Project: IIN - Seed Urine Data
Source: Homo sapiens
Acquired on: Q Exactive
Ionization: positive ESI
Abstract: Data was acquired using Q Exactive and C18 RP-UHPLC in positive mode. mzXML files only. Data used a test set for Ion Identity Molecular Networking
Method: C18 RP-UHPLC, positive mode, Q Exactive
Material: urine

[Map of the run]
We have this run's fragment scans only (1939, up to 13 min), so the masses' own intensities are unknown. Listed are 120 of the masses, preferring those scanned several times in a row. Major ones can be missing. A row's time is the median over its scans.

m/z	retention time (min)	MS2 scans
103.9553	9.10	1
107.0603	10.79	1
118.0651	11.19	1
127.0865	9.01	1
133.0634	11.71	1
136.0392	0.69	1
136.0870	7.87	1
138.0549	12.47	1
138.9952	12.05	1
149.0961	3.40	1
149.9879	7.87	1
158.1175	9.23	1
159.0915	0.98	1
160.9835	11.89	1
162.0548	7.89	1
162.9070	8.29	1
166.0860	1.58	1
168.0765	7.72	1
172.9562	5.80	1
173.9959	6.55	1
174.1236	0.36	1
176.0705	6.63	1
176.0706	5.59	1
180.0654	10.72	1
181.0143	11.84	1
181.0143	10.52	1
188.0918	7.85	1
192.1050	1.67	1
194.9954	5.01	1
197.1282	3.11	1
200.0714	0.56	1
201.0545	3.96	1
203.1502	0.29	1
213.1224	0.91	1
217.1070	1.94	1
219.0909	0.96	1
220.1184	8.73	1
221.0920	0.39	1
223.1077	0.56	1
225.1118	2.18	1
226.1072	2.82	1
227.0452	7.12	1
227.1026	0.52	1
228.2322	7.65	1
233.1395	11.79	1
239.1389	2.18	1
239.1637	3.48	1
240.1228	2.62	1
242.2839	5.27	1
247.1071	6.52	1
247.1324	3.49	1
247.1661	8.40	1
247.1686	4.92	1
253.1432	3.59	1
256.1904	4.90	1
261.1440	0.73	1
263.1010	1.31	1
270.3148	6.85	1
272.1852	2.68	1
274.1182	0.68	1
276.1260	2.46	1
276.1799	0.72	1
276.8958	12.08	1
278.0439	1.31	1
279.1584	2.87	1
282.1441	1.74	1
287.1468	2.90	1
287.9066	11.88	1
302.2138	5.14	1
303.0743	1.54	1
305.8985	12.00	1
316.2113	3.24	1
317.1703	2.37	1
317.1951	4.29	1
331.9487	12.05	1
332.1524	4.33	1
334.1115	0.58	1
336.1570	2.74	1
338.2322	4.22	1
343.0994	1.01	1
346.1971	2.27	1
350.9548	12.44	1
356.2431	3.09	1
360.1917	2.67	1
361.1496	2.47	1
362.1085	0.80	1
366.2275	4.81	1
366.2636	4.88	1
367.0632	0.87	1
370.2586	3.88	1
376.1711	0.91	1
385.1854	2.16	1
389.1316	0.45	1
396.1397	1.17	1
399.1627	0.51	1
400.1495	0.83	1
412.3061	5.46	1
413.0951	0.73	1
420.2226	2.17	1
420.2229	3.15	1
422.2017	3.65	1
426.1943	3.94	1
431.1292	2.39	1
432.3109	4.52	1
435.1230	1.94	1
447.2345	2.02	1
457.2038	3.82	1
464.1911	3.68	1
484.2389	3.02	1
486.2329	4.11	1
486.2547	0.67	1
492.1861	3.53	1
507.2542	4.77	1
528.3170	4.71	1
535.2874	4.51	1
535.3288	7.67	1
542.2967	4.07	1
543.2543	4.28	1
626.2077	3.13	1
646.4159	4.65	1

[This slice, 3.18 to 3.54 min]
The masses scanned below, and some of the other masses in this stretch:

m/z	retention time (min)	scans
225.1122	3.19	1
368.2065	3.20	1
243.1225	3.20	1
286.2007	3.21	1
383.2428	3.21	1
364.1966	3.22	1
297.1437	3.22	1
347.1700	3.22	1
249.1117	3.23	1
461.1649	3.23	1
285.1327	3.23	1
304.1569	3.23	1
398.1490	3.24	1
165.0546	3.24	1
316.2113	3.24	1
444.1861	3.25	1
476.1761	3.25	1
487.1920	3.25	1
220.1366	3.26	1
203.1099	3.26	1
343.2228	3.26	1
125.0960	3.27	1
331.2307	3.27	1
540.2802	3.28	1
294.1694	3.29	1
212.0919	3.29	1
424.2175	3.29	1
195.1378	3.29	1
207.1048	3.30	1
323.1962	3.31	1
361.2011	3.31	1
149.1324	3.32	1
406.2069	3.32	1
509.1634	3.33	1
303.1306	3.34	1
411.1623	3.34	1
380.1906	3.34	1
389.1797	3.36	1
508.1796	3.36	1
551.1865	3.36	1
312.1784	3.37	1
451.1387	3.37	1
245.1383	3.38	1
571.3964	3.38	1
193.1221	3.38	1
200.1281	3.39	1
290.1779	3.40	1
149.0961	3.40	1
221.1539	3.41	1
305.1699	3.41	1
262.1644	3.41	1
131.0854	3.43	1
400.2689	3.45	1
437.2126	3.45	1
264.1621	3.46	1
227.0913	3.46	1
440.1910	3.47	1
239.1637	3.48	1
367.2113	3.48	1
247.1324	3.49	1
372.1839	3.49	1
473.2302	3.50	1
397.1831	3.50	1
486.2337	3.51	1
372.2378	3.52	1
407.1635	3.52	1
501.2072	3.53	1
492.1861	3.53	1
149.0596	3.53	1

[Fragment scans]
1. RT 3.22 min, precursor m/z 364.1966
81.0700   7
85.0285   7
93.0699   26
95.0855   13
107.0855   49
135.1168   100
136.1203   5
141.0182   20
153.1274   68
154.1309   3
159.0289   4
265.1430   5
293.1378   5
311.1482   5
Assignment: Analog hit: 2-(hydroxymethyl)-6-(6-hydroxy-6-methyl-3-propan-2-ylcyclohex-3-en-1-yl)oxyoxane-3,4,5-triol | CC(C)C1=CCC(C)(O)C(OC2OC(CO)C(O)C(O)C2O)C1 | [M+NH4]+ | delta +13.9793 | +O -H2. That gives C16H26O8 ([M+NH4]+). Likely change: CH2 oxidized to a carbonyl. The link is tentative.
Annotated peaks:
  81.0700 = C6H9+
  85.0285 = C4H5O2+
  93.0699 = C7H9+
  95.0855 = C7H11+
  107.0855 = C8H11+
  135.1168 = C10H15+
  141.0182 = C6H5O4+
  153.1274 = C10H17O+
  159.0289 = C6H7O5+

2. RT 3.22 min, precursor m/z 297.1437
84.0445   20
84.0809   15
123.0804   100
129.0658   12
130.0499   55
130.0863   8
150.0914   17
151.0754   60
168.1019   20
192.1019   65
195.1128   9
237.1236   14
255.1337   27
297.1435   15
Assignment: Tentative composition C14H21N2O5+. Likely class: Carboxylic acids and derivatives.
Annotated peaks:
  84.0445 = C4H6NO+
  84.0809 = C5H10N+
  123.0804 = C8H11O+
  129.0658 = C5H9N2O2+
  130.0499 = C5H8NO3+
  130.0863 = C6H12NO2+
  150.0914 = C9H12NO+
  151.0754 = C9H11O2+
  168.1019 = C9H14NO2+
  192.1019 = C11H14NO2+
  195.1128 = C10H15N2O2+
  237.1236 = C12H17N2O3+
  255.1337 = C12H19N2O4+
  297.1435 = precursor

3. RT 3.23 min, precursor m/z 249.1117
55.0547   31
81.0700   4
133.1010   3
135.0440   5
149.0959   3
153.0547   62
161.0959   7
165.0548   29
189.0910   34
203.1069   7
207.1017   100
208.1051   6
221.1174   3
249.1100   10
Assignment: The ion is C14H17O4+.
Annotated peaks:
  55.0547 = C4H7+
  135.0440 = C8H7O2+
  153.0547 = C8H9O3+
  161.0959 = C11H13O+
  165.0548 = C9H9O3+
  189.0910 = C12H13O2+
  203.1069 = C13H15O2+
  207.1017 = C12H15O3+
  249.1100 = precursor

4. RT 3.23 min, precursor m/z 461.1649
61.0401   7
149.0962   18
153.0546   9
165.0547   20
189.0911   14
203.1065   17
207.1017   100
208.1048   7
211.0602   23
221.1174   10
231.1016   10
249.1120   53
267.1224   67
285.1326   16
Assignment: Likely formula C20H28O12 ([M+H]+, ion C20H29O12+).
Annotated peaks:
  149.0962 = C10H13O+
  153.0546 = C8H9O3+
  165.0547 = C9H9O3+
  189.0911 = C12H13O2+
  203.1065 = C13H15O2+
  207.1017 = C12H15O3+
  211.0602 = C10H11O5+
  221.1174 = C13H17O3+
  231.1016 = C14H15O3+
  249.1120 = C14H17O4+
  267.1224 = C14H19O5+
  285.1326 = C14H21O6+

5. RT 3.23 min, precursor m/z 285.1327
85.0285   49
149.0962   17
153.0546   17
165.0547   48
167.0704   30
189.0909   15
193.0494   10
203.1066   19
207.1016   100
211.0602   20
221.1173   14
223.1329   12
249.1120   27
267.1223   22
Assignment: The ion is C14H21O6+.
Annotated peaks:
  85.0285 = C4H5O2+
  149.0962 = C10H13O+
  153.0546 = C8H9O3+
  165.0547 = C9H9O3+
  167.0704 = C9H11O3+
  189.0909 = C12H13O2+
  203.1066 = C13H15O2+
  207.1016 = C12H15O3+
  211.0602 = C10H11O5+
  221.1173 = C13H17O3+
  223.1329 = C13H19O3+
  249.1120 = C14H17O4+
  267.1223 = C14H19O5+

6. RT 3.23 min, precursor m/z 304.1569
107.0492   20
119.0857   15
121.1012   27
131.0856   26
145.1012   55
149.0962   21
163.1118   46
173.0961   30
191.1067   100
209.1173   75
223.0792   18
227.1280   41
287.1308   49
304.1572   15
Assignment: Formula only (level 4): ion C14H26NO4S+; adduct uncertain.
Annotated peaks:
  107.0492 = C7H7O+
  119.0857 = C9H11+
  121.1012 = C9H13+
  131.0856 = C10H11+
  145.1012 = C11H13+
  149.0962 = C10H13O+
  163.1118 = C11H15O+
  173.0961 = C12H13O+
  191.1067 = C12H15O2+
  209.1173 = C12H17O3+
  223.0792 = C12H15O2S+
  227.1280 = C12H19O4+
  287.1308 = C14H23O4S+
  304.1572 = precursor

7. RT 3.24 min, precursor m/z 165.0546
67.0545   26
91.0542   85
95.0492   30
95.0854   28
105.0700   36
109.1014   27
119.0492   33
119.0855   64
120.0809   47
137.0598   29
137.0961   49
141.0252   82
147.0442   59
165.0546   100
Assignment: Precursor loses H2O to 147.0442, CO to 137.0598, CH2O2 to 119.0492, C2H2O3 to 91.0542. Low-mass fragments fit 105.0700 C8H9+, 95.0492 C6H7O+, 91.0542 C7H7+, 67.0545 C5H7+.

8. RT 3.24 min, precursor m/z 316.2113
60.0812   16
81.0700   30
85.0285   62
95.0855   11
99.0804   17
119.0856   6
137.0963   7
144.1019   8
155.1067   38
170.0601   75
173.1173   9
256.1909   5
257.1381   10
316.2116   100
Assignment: CAR 9:1;O, C16H29NO5, [M+H]+; acylcarnitine by its class-specific fragments. The places of the oxygens and of any double bond are not determined.
Annotated peaks:
  60.0812 = C3H10N+
  81.0700 = C6H9+
  85.0285 = C4H5O2+
  95.0855 = C7H11+
  99.0804 = C6H11O+
  119.0856 = C9H11+
  137.0963 = C9H13O+
  144.1019 = C7H14NO2+
  155.1067 = C9H15O2+
  173.1173 = C9H17O3+
  256.1909 = C14H26NO3+
  257.1381 = C13H21O5+
  316.2116 = precursor

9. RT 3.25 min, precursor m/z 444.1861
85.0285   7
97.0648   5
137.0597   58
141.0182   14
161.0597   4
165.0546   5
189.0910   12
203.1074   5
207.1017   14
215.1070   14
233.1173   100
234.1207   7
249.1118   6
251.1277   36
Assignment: Likely formula C20H26O10 ([M+NH4]+, ion C20H30NO10+). Likely class: Organooxygen compounds.
Annotated peaks:
  85.0285 = C4H5O2+
  97.0648 = C6H9O+
  137.0597 = C8H9O2+
  141.0182 = C6H5O4+
  165.0546 = C9H9O3+
  189.0910 = C12H13O2+
  203.1074 = C13H15O2+
  207.1017 = C12H15O3+
  215.1070 = C14H15O2+
  233.1173 = C14H17O3+
  249.1118 = C14H17O4+
  251.1277 = C14H19O4+
Chance of each structure for C20H26O10 [M+NH4]+:
  delta-CEHC glucuronide, Cc1cc(OC2OC(C(=O)O)C(O)C(O)C2O)cc2c1OC(C)(CCC(=O)O)CC2 (14%)
  none of these (86%)

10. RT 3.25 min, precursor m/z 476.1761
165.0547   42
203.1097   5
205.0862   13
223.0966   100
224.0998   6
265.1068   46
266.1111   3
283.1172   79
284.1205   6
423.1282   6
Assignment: Likely formula C20H26O12 ([M+NH4]+, ion C20H30NO12+).
Annotated peaks:
  165.0547 = C9H9O3+
  205.0862 = C12H13O3+
  223.0966 = C12H15O4+
  265.1068 = C14H17O5+
  283.1172 = C14H19O6+
  423.1282 = C20H23O10+

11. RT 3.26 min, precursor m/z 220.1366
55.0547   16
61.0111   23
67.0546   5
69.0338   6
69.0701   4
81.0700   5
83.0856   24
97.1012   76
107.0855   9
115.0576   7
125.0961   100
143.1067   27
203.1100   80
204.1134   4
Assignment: The ion is C10H22NO2S+. Likely class: Lactones.
Annotated peaks:
  55.0547 = C4H7+
  61.0111 = C2H5S+
  67.0546 = C5H7+
  69.0338 = C4H5O+
  81.0700 = C6H9+
  83.0856 = C6H11+
  97.1012 = C7H13+
  107.0855 = C8H11+
  115.0576 = C6H11S+
  125.0961 = C8H13O+
  143.1067 = C8H15O2+
  203.1100 = C10H19O2S+

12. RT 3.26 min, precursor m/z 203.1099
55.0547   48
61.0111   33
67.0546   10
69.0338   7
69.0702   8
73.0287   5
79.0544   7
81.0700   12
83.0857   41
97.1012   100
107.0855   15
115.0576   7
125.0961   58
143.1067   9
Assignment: The ion is C10H19O2S+.
Annotated peaks:
  55.0547 = C4H7+
  61.0111 = C2H5S+
  67.0546 = C5H7+
  69.0338 = C4H5O+
  69.0702 = C5H9+
  73.0287 = C3H5O2+
  79.0544 = C6H7+
  81.0700 = C6H9+
  83.0857 = C6H11+
  97.1012 = C7H13+
  107.0855 = C8H11+
  115.0576 = C6H11S+
  125.0961 = C8H13O+
  143.1067 = C8H15O2+

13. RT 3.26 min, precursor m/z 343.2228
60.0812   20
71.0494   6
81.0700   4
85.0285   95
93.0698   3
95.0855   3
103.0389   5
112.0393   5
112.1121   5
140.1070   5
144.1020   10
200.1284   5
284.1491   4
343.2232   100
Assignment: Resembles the [M+H]+ spectrum of CAR 8:1 (m/z 286.2013); the precursor differs by +C2H3NO. Formula C17H30N2O5, [M+H]+. The formula is firmer than the structure.
Annotated peaks:
  60.0812 = C3H10N+
  85.0285 = C4H5O2+
  112.0393 = C5H6NO2+
  144.1020 = C7H14NO2+
  200.1284 = C10H18NO3+
  284.1491 = C14H22NO5+
  343.2232 = precursor

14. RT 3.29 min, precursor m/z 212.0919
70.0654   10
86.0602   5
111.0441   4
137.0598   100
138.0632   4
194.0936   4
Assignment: The ion is C10H14NO4+.
Annotated peaks:
  70.0654 = C4H8N+
  86.0602 = C4H8NO+
  137.0598 = C8H9O2+

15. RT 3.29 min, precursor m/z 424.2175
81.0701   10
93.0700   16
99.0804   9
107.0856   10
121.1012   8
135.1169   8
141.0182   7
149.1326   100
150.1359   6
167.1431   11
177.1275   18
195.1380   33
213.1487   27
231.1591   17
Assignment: Likely formula C18H30O10 ([M+NH4]+, ion C18H34NO10+).
Annotated peaks:
  81.0701 = C6H9+
  93.0700 = C7H9+
  99.0804 = C6H11O+
  107.0856 = C8H11+
  121.1012 = C9H13+
  135.1169 = C10H15+
  141.0182 = C6H5O4+
  149.1326 = C11H17+
  167.1431 = C11H19O+
  177.1275 = C12H17O+
  195.1380 = C12H19O2+
  213.1487 = C12H21O3+
  231.1591 = C12H23O4+

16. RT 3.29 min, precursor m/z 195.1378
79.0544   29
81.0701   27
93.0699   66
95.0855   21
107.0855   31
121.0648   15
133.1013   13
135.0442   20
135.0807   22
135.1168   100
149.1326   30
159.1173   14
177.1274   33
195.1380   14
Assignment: The ion is C12H19O2+.
Annotated peaks:
  79.0544 = C6H7+
  81.0701 = C6H9+
  93.0699 = C7H9+
  95.0855 = C7H11+
  107.0855 = C8H11+
  121.0648 = C8H9O+
  133.1013 = C10H13+
  135.0807 = C9H11O+
  135.1168 = C10H15+
  149.1326 = C11H17+
  159.1173 = C12H15+
  177.1274 = C12H17O+
  195.1380 = precursor

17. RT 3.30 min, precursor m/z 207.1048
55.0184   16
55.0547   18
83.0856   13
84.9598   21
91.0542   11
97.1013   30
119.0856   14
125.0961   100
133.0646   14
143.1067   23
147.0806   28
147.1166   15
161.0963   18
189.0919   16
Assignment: Likely formula C9H18O3S ([M+H]+, ion C9H19O3S+).
Annotated peaks:
  55.0184 = C3H3O+
  55.0547 = C4H7+
  83.0856 = C6H11+
  91.0542 = C7H7+
  97.1013 = C7H13+
  119.0856 = C9H11+
  125.0961 = C8H13O+
  143.1067 = C8H15O2+
Chance of each structure for C9H18O3S [M+H]+:
  C[S+]([O-])CCCCCCCC(=O)O (in silico) (12%)
  none of these (88%)

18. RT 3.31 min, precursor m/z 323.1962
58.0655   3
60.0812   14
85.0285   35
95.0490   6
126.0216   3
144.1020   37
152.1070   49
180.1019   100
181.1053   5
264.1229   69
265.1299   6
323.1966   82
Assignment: The ion is C17H27N2O4+.
Annotated peaks:
  60.0812 = C3H10N+
  85.0285 = C4H5O2+
  95.0490 = C6H7O+
  144.1020 = C7H14NO2+
  152.1070 = C9H14NO+
  180.1019 = C10H14NO2+
  264.1229 = C14H18NO4+
  323.1966 = precursor

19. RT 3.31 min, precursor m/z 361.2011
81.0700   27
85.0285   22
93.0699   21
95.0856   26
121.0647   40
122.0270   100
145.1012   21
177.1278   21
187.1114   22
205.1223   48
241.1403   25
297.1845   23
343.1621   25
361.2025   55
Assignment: Precursor loses CH2O2 + H2O to 297.1845. Low-mass fragments fit 145.1012 C11H13+, 121.0647 C8H9O+, 95.0856 C7H11+, 93.0699 C7H9+, 85.0285 C4H5O2+, 81.0700 C6H9+.

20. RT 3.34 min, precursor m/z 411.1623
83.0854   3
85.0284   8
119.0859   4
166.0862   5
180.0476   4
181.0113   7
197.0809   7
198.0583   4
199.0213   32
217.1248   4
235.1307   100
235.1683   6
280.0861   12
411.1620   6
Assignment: Likely formula C18H28O9 ([M+Na]+, ion C18H28NaO9+).
Annotated peaks:
  85.0284 = C4H5O2+
  181.0113 = C6H6NaO5+
  197.0809 = C10H13O4+
  199.0213 = C6H8NaO6+
  235.1307 = C12H20NaO3+
  235.1683 = C15H23O2+
  411.1620 = precursor

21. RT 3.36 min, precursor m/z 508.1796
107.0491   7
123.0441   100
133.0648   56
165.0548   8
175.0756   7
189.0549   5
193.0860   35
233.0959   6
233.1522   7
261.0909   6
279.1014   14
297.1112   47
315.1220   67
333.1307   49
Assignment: Likely formula C24H26O11 ([M+NH4]+, ion C24H30NO11+). A better scan would help confirm this.
Annotated peaks:
  107.0491 = C7H7O+
  123.0441 = C7H7O2+
  133.0648 = C9H9O+
  165.0548 = C9H9O3+
  175.0756 = C11H11O2+
  189.0549 = C11H9O3+
  193.0860 = C11H13O3+
  233.0959 = C17H13O+
  261.0909 = C18H13O2+
  279.1014 = C18H15O3+
  297.1112 = C18H17O4+
  315.1220 = C18H19O5+

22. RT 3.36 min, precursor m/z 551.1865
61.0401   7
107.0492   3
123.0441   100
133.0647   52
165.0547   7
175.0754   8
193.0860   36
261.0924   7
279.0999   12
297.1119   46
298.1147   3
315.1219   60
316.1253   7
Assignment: Ranked ion formulas (unconfirmed): C25H31N2O12+, score 0.27. Low-mass fragments fit 123.0441 C7H7O2+.

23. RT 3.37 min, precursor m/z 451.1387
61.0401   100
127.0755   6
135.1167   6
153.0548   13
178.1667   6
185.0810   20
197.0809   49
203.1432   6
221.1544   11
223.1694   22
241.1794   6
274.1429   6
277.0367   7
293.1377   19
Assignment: Low-mass fragments fit 153.0548 C8H9O3+, 135.1167 C10H15+, 127.0755 C7H11O2+.

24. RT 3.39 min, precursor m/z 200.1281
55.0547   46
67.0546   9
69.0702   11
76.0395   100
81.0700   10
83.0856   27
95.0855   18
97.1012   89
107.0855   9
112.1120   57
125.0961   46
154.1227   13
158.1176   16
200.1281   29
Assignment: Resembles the [M+H]+ spectrum of 3,4,5,6-Tetrahydrohippuric acid (O=C(O)C=NC(=O)C1CCCCC1, m/z 184.0968); the precursor differs by +CH4. Formula C10H17NO3, [M+H]+. Treat the relationship as a lead only.
Annotated peaks:
  55.0547 = C4H7+
  67.0546 = C5H7+
  76.0395 = C2H6NO2+
  81.0700 = C6H9+
  83.0856 = C6H11+
  95.0855 = C7H11+
  97.1012 = C7H13+
  112.1120 = C7H14N+
  125.0961 = C8H13O+
  154.1227 = C9H16NO+
  158.1176 = C8H16NO2+
  200.1281 = precursor

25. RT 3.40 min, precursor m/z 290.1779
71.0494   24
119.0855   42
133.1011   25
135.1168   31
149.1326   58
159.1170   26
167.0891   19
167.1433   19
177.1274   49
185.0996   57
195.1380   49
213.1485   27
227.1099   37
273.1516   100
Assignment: Tentative composition C14H28NO3S+.
Annotated peaks:
  71.0494 = C4H7O+
  119.0855 = C9H11+
  133.1011 = C10H13+
  135.1168 = C10H15+
  149.1326 = C11H17+
  159.1170 = C12H15+
  167.1433 = C11H19O+
  177.1274 = C12H17O+
  185.0996 = C10H17OS+
  195.1380 = C12H19O2+
  213.1485 = C12H21O3+
  227.1099 = C12H19O2S+
  273.1516 = C14H25O3S+

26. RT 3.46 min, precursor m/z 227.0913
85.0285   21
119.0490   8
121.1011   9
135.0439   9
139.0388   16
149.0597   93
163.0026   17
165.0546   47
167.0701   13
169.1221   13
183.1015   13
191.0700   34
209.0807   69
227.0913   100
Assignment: Likely formula C11H14O5 ([M+H]+, ion C11H15O5+).
Annotated peaks:
  85.0285 = C4H5O2+
  119.0490 = C8H7O+
  121.1011 = C9H13+
  135.0439 = C8H7O2+
  139.0388 = C7H7O3+
  149.0597 = C9H9O2+
  165.0546 = C9H9O3+
  167.0701 = C9H11O3+
  183.1015 = C10H15O3+
  191.0700 = C11H11O3+
  209.0807 = C11H13O4+
  227.0913 = precursor

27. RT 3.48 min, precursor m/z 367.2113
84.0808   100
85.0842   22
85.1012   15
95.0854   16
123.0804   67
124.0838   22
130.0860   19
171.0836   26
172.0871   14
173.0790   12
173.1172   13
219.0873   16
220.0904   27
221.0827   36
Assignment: Low-mass fragments fit 123.0804 C8H11O+, 95.0854 C7H11+, 85.1012 C6H13+, 84.0808 C5H10N+.

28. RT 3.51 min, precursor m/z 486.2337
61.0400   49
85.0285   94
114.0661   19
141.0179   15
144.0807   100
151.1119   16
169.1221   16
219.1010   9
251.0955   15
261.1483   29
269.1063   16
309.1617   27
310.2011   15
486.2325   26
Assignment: Tentative composition C23H36NO10+.
Annotated peaks:
  85.0285 = C4H5O2+
  141.0179 = C6H5O4+
  144.0807 = C10H10N+
  151.1119 = C10H15O+
  169.1221 = C10H17O2+
  219.1010 = C13H15O3+
  261.1483 = C16H21O3+
  310.2011 = C17H28NO4+
  486.2325 = precursor

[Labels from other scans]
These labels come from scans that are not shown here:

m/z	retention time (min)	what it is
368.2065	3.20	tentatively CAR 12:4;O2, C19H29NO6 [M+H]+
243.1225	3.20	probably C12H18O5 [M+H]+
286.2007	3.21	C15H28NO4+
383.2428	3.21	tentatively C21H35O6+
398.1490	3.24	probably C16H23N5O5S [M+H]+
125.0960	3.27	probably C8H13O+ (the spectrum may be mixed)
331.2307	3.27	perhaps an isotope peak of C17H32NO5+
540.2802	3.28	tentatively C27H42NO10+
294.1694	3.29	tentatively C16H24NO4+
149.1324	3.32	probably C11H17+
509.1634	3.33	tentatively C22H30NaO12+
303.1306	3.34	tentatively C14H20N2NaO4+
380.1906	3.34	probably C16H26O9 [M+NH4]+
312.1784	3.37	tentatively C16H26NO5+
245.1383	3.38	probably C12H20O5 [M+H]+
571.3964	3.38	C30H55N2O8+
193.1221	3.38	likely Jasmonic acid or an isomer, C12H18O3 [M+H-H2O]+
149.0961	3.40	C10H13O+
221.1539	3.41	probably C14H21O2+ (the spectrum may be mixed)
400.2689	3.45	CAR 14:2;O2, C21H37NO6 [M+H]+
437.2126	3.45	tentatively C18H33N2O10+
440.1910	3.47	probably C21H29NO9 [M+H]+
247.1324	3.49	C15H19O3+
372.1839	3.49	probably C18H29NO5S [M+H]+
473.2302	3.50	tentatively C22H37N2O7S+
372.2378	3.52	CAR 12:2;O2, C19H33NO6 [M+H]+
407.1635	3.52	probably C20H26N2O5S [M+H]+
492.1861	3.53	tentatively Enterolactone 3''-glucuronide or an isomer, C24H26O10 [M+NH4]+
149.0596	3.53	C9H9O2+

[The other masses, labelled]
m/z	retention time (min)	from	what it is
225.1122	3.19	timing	probably [M+H-H2O]+ of the molecule that gives 243.1225 (C12H18O5)
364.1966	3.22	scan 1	probably C16H26O8 [M+NH4]+
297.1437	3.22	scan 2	tentatively C14H21N2O5+
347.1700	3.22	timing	probably [M+H]+ of the molecule that gives 364.1966 (C16H26O8)
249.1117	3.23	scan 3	C14H17O4+
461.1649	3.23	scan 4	probably C20H28O12 [M+H]+
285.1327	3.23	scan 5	C14H21O6+
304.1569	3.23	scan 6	C14H26NO4S+
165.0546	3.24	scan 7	unassigned
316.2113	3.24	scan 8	CAR 9:1;O, C16H29NO5 [M+H]+
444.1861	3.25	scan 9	probably C20H26O10 [M+NH4]+
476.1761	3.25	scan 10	probably C20H26O12 [M+NH4]+
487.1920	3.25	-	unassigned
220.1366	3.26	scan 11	C10H22NO2S+
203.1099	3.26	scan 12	C10H19O2S+
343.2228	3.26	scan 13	probably C17H30N2O5 [M+H]+
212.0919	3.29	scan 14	C10H14NO4+
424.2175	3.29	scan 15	probably C18H30O10 [M+NH4]+
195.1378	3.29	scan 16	C12H19O2+
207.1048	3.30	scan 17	probably C9H18O3S [M+H]+
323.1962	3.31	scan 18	C17H27N2O4+
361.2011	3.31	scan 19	unassigned
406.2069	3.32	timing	probably [M+NH4]+ of the molecule that gives 411.1623 (C18H28O9)
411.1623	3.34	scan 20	probably C18H28O9 [M+Na]+
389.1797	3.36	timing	probably [M+H]+ of the molecule that gives 411.1623 (C18H28O9)
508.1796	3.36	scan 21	probably C24H26O11 [M+NH4]+
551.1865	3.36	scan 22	unassigned
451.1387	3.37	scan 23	unassigned
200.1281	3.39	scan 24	probably C10H17NO3 [M+H]+
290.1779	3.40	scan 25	tentatively C14H28NO3S+
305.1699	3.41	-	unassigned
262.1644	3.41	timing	probably [M+NH4]+ of the molecule that gives 245.1383 (C12H20O5)
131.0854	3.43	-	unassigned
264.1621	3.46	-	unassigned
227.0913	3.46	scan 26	probably C11H14O5 [M+H]+
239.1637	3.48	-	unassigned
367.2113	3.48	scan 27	unassigned
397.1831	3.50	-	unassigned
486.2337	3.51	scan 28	tentatively C23H36NO10+
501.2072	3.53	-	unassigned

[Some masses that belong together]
- At 3.20 min, 2 masses probably come from one molecule, C12H18O5: 243.1225 [M+H]+ and 225.1122 [M+H-H2O]+.
- At 3.22 min, 2 masses probably come from one molecule, C16H26O8: 364.1966 [M+NH4]+ and 347.1700 [M+H]+.
- At 3.34 min, 3 masses probably come from one molecule, C18H28O9: 411.1623 [M+Na]+, 389.1797 [M+H]+ and 406.2069 [M+NH4]+.
- At 3.38 min, 2 masses probably come from one molecule, C12H20O5: 245.1383 [M+H]+ and 262.1644 [M+NH4]+.